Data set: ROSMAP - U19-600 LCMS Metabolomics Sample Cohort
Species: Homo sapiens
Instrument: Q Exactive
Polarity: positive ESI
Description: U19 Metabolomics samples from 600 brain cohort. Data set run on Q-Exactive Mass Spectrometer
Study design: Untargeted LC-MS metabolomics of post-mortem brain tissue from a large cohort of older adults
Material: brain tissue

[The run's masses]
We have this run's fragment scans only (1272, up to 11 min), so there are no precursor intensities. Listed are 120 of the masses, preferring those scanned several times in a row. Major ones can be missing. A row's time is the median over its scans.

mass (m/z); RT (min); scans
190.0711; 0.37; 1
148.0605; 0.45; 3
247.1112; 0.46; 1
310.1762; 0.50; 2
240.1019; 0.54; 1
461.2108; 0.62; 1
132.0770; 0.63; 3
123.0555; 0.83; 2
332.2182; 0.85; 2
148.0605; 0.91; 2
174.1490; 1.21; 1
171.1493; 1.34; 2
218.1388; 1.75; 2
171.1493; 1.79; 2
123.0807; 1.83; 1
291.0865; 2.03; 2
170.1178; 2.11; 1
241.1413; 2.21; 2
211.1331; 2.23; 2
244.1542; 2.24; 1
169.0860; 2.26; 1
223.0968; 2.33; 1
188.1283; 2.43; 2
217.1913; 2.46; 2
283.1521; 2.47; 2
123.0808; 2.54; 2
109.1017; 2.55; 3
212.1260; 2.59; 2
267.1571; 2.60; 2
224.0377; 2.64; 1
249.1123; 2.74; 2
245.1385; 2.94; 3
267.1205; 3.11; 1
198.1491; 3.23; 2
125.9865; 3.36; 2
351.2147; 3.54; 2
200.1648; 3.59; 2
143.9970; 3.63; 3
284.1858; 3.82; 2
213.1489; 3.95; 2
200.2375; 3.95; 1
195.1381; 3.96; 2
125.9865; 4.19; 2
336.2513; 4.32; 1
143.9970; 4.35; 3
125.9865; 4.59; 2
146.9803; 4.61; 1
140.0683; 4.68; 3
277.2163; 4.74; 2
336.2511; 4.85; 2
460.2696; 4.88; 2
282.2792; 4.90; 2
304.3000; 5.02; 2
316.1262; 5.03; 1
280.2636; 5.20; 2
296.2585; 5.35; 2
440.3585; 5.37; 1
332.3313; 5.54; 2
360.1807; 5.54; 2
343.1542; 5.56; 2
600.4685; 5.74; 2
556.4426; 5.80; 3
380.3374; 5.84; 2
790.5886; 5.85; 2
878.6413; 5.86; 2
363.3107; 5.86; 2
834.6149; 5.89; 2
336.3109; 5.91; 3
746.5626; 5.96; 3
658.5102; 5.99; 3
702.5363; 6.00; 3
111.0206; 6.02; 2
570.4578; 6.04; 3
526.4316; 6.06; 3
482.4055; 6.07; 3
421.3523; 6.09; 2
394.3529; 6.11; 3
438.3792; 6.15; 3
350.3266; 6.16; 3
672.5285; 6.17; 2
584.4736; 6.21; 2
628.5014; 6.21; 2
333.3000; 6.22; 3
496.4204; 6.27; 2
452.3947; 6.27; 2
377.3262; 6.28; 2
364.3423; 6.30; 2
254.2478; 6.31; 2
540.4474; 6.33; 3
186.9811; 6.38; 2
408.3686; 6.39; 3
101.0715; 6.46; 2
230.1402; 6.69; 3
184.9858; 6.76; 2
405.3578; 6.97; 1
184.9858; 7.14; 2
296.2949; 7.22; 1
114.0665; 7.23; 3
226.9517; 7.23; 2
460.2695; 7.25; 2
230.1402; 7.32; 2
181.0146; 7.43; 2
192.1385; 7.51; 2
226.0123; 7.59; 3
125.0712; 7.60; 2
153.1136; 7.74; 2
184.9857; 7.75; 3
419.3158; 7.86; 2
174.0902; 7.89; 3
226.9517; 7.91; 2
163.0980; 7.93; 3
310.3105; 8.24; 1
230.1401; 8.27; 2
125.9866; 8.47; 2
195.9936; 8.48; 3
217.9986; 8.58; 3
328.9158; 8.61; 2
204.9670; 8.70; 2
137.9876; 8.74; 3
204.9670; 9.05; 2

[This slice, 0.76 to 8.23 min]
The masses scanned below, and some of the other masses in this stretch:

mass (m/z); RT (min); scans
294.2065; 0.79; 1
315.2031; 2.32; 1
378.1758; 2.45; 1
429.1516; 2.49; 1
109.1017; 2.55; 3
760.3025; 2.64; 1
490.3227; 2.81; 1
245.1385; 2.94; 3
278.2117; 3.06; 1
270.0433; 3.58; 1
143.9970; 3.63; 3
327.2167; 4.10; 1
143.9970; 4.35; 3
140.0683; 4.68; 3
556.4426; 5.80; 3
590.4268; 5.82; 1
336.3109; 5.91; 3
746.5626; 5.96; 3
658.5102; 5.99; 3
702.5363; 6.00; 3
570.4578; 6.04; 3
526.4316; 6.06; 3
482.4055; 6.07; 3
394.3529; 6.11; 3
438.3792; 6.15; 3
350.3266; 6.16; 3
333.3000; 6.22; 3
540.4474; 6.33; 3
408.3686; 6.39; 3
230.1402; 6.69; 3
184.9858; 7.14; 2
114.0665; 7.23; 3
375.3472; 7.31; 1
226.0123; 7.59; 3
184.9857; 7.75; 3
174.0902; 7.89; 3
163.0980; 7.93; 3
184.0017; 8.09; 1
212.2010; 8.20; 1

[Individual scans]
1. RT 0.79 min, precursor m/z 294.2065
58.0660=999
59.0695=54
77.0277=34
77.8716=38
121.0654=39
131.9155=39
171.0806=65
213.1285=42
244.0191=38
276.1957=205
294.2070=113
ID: Likely formula C17H27NO3 ([M+H]+, ion C17H28NO3+).
Structure candidates for C17H27NO3 [M+H]+, most likely first: COc1ccc(C(CN(C)C)C2(O)CCCC(O)C2)cc1, p=5%; Venlafaxine N-Oxide, COc1ccc(C(C[N+](C)(C)[O-])C2(O)CCCCC2)cc1, p=4%; CC1=C2CCC(C)(O)C2C2OC(=O)C(CN(C)C)C2CC1, p=3%; none of these, p=88%
Assigned peaks: 58.0660: C3H8N+; 213.1285: C15H17O+; 276.1957: C17H26NO2+ (H2O lost); 294.2070: precursor

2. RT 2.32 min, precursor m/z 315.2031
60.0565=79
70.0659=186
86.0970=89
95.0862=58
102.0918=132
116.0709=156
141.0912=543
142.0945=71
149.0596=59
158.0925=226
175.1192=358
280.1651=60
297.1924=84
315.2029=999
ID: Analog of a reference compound (CCCC=CC(=O)NC(CCCNC(=N)N)C(=O)O); mass difference +44.0262, +C2H4O. Likely C14H26N4O4, observed as [M+H]+. Treat the relationship as a lead only.
Assigned peaks: 70.0659: C4H8N+; 86.0970: C5H12N+; 116.0709: C5H10NO2+; 141.0912: C8H13O2+; 158.0925: C6H12N3O2+; 175.1192: C6H15N4O2+; 297.1924: C14H25N4O3+ (H2O lost); 315.2029: precursor

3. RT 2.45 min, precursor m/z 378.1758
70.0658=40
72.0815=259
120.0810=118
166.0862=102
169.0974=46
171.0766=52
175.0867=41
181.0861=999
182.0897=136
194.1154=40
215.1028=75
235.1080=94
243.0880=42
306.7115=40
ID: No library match. No confident formula. Fragments with one fitting formula: 171.0766 C7H11N2O3+, 120.0810 C8H10N+.

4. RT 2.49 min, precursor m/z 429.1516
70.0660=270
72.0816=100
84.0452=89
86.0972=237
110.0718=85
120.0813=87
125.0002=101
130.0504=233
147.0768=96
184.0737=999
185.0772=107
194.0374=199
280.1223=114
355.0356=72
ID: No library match. No confident formula. Fragments with one fitting formula: 147.0768 C5H11N2O3+, 130.0504 C5H8NO3+, 120.0813 C8H10N+, 110.0718 C5H8N3+.

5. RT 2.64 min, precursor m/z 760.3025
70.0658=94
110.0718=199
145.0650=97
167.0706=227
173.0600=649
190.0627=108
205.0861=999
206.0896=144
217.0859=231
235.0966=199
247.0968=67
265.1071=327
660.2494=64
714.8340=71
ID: Composition C34H50NO18+; not identified further.
Assigned peaks: 145.0650: C10H9O+; 167.0706: C9H11O3+; 173.0600: C11H9O2+; 190.0627: C11H10O3+•; 205.0861: C12H13O3+; 217.0859: C13H13O3+; 235.0966: C13H15O4+; 247.0968: C14H15O4+; 265.1071: C14H17O5+

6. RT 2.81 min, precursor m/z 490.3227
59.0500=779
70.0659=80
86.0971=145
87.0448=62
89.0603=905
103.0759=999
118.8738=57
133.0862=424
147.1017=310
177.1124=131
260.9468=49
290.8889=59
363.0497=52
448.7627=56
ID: Likely COCCOCCOCCOCCOCCOCCOCCOCCOCCOCCO (C21H44O11, [M+NH4]+).
Structure candidates for C21H44O11 [M+NH4]+, most likely first: COCCOCCOCCOCCOCCOCCOCCOCCOCCOCCO, p=72%; none of these, p=28%
Assigned peaks: 59.0500: C3H7O+; 87.0448: C4H7O2+; 89.0603: C4H9O2+; 103.0759: C5H11O2+ from *CCOCCOC; 133.0862: C6H13O3+; 147.1017: C7H15O3+ from *CCOCCOCCOC; 177.1124: C8H17O4+

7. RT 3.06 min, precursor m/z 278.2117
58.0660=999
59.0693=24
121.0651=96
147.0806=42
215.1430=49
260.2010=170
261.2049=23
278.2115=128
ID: C17H27NO2, seen as [M+H]+. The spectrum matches Venlafaxine, C(CN(C)C)(c1ccc(OC)cc1)C1(O)CCCCC1 (MSI level 2). Alternative with the same formula: Zenidolol (Cc1ccc(OCC(O)C(C)NC(C)C)c2c1CCC2).
Assigned peaks: 58.0660: C3H8N+; 121.0651: C8H9O+; 147.0806: C10H11O+; 215.1430: C15H19O+; 260.2010: C17H26NO+ (H2O lost); 278.2115: precursor

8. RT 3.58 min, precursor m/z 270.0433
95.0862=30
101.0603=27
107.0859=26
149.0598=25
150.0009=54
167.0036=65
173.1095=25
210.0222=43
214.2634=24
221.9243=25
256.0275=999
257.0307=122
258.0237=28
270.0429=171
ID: Likely formula C11H11NO5S ([M+H]+, ion C11H12NO5S+).
Assigned peaks: 150.0009: C7H4NOS+; 210.0222: C9H8NO3S+ (C2H4O2 lost); 256.0275: C10H10NO5S+ (CH2 lost); 270.0429: precursor

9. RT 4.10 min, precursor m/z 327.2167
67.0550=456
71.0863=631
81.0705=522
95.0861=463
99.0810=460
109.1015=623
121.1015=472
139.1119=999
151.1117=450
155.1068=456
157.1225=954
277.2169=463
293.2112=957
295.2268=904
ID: Best ion formula, uncertain: C18H31O5+.
Assigned peaks: 67.0550: C5H7+; 71.0863: C5H11+; 81.0705: C6H9+; 95.0861: C7H11+; 99.0810: C6H11O+; 109.1015: C8H13+; 121.1015: C9H13+; 139.1119: C9H15O+; 151.1117: C10H15O+; 155.1068: C9H15O2+; 157.1225: C9H17O2+

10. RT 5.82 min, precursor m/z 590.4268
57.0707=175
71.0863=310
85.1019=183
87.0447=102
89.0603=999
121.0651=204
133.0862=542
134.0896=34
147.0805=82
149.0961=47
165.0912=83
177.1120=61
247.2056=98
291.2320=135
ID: Likely formula C31H56O9 ([M+NH4]+, ion C31H60NO9+).
Structure candidates for C31H56O9 [M+NH4]+, most likely first: CCCCCCCCCc1ccc(OCCOCCOCCOCCOCCOCCOCCOCCO)cc1, p=42%; CCCCCCC(C)(C)c1ccc(OCCOCCOCCOCCOCCOCCOCCOCCO)cc1, p=7%; CCC(C)CCC(CC)c1ccc(OCCOCCOCCOCCOCCOCCOCCOCCO)cc1, p=3%; none of these, p=48%
Assigned peaks: 57.0707: C4H9+; 71.0863: C5H11+; 85.1019: C6H13+; 87.0447: C4H7O2+; 121.0651: C8H9O+; 147.0805: C10H11O+; 149.0961: C10H13O+; 165.0912: C10H13O2+; 247.2056: C17H27O+; 291.2320: C19H31O2+

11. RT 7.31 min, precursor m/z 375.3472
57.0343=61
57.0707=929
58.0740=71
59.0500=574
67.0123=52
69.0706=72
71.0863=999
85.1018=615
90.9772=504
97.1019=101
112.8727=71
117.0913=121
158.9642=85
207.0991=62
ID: Likely formula C22H46O4 ([M+H]+, ion C22H47O4+).
Structure candidates for C22H46O4 [M+H]+, most likely first: 2-[2-[2-(11-methyldodecoxy)propoxy]propoxy]propan-1-ol, CC(C)CCCCCCCCCCOC(C)COC(C)COC(C)CO, p=9%; CCCCCCCCCCCCCOCC(C)OCC(C)OCC(C)O (in silico), p=7%; none of these, p=84%
Assigned peaks: 57.0343: C3H5O+; 57.0707: C4H9+; 59.0500: C3H7O+; 69.0706: C5H9+; 71.0863: C5H11+; 85.1018: C6H13+; 97.1019: C7H13+; 117.0913: C6H13O2+

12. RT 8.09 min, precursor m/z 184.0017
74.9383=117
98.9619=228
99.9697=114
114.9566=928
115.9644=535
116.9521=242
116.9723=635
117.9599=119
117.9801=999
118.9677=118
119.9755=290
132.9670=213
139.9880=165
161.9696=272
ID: Reads as inorganic or metal-containing ion.

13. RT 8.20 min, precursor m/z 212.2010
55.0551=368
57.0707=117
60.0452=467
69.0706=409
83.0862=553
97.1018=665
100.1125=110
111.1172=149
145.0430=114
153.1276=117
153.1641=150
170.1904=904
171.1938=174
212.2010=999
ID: Composition C13H26NO+; not identified further.
Assigned peaks: 55.0551: C4H7+; 57.0707: C4H9+; 60.0452: C2H6NO+; 69.0706: C5H9+; 83.0862: C6H11+; 97.1018: C7H13+; 100.1125: C6H14N+; 111.1172: C8H15+; 153.1276: C10H17O+ (C3H9N lost); 153.1641: C11H21+ (C2H5NO lost); 170.1904: C11H24N+ (C2H2O lost); 212.2010: precursor

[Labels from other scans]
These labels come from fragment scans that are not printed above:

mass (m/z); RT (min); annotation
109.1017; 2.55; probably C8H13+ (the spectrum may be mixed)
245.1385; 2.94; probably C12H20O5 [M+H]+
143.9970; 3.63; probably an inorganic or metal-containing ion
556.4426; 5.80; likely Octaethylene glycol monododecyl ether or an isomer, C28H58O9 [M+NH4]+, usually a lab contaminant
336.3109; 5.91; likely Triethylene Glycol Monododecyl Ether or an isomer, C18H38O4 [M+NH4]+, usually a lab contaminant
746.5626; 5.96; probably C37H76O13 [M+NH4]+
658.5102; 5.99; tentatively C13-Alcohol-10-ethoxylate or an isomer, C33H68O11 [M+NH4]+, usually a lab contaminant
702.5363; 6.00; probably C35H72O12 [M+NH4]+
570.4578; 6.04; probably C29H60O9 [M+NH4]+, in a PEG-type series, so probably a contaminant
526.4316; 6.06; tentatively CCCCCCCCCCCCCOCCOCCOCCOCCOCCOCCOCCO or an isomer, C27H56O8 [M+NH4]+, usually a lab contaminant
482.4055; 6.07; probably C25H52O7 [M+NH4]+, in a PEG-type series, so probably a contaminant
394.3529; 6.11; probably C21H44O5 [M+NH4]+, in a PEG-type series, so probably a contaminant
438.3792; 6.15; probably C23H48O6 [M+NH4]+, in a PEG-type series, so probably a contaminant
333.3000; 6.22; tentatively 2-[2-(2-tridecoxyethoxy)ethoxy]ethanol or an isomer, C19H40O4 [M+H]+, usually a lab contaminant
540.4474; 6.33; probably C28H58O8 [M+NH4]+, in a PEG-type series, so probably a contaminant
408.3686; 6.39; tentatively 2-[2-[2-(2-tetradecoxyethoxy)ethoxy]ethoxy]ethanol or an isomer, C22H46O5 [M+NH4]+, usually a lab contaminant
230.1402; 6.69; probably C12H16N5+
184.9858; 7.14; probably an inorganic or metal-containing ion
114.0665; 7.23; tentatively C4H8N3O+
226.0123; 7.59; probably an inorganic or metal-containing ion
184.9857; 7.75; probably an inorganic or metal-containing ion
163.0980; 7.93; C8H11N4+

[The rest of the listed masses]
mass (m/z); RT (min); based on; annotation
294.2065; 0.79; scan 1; probably C17H27NO3 [M+H]+
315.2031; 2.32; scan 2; probably C14H26N4O4 [M+H]+
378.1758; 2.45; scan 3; unknown
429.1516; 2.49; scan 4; unknown
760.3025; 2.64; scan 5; C34H50NO18+
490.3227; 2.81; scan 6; likely COCCOCCOCCOCCOCCOCCOCCOCCOCCOCCO, C21H44O11 [M+NH4]+, usually a lab contaminant
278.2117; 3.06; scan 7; putatively Venlafaxine or an isomer, C17H27NO2 [M+H]+
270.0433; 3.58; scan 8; probably C11H11NO5S [M+H]+
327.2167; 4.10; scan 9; tentatively C18H31O5+
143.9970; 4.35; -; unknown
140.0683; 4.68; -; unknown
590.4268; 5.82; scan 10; probably C31H56O9 [M+NH4]+, in a PEG-type series, so probably a contaminant
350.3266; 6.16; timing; probably [M+NH4]+ of the molecule that gives 333.3000 (tentatively 2-[2-(2-tridecoxyethoxy)ethoxy]ethanol or an isomer), usually a lab contaminant
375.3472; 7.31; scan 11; probably C22H46O4 [M+H]+
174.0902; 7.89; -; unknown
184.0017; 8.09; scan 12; probably an inorganic or metal-containing ion
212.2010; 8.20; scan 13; C13H26NO+

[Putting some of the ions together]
- At 6.22 min, 2 masses probably come from one molecule, tentatively 2-[2-(2-tridecoxyethoxy)ethoxy]ethanol or an isomer (C19H40O4), usually a lab contaminant: 333.3000 [M+H]+ and 350.3266 [M+NH4]+.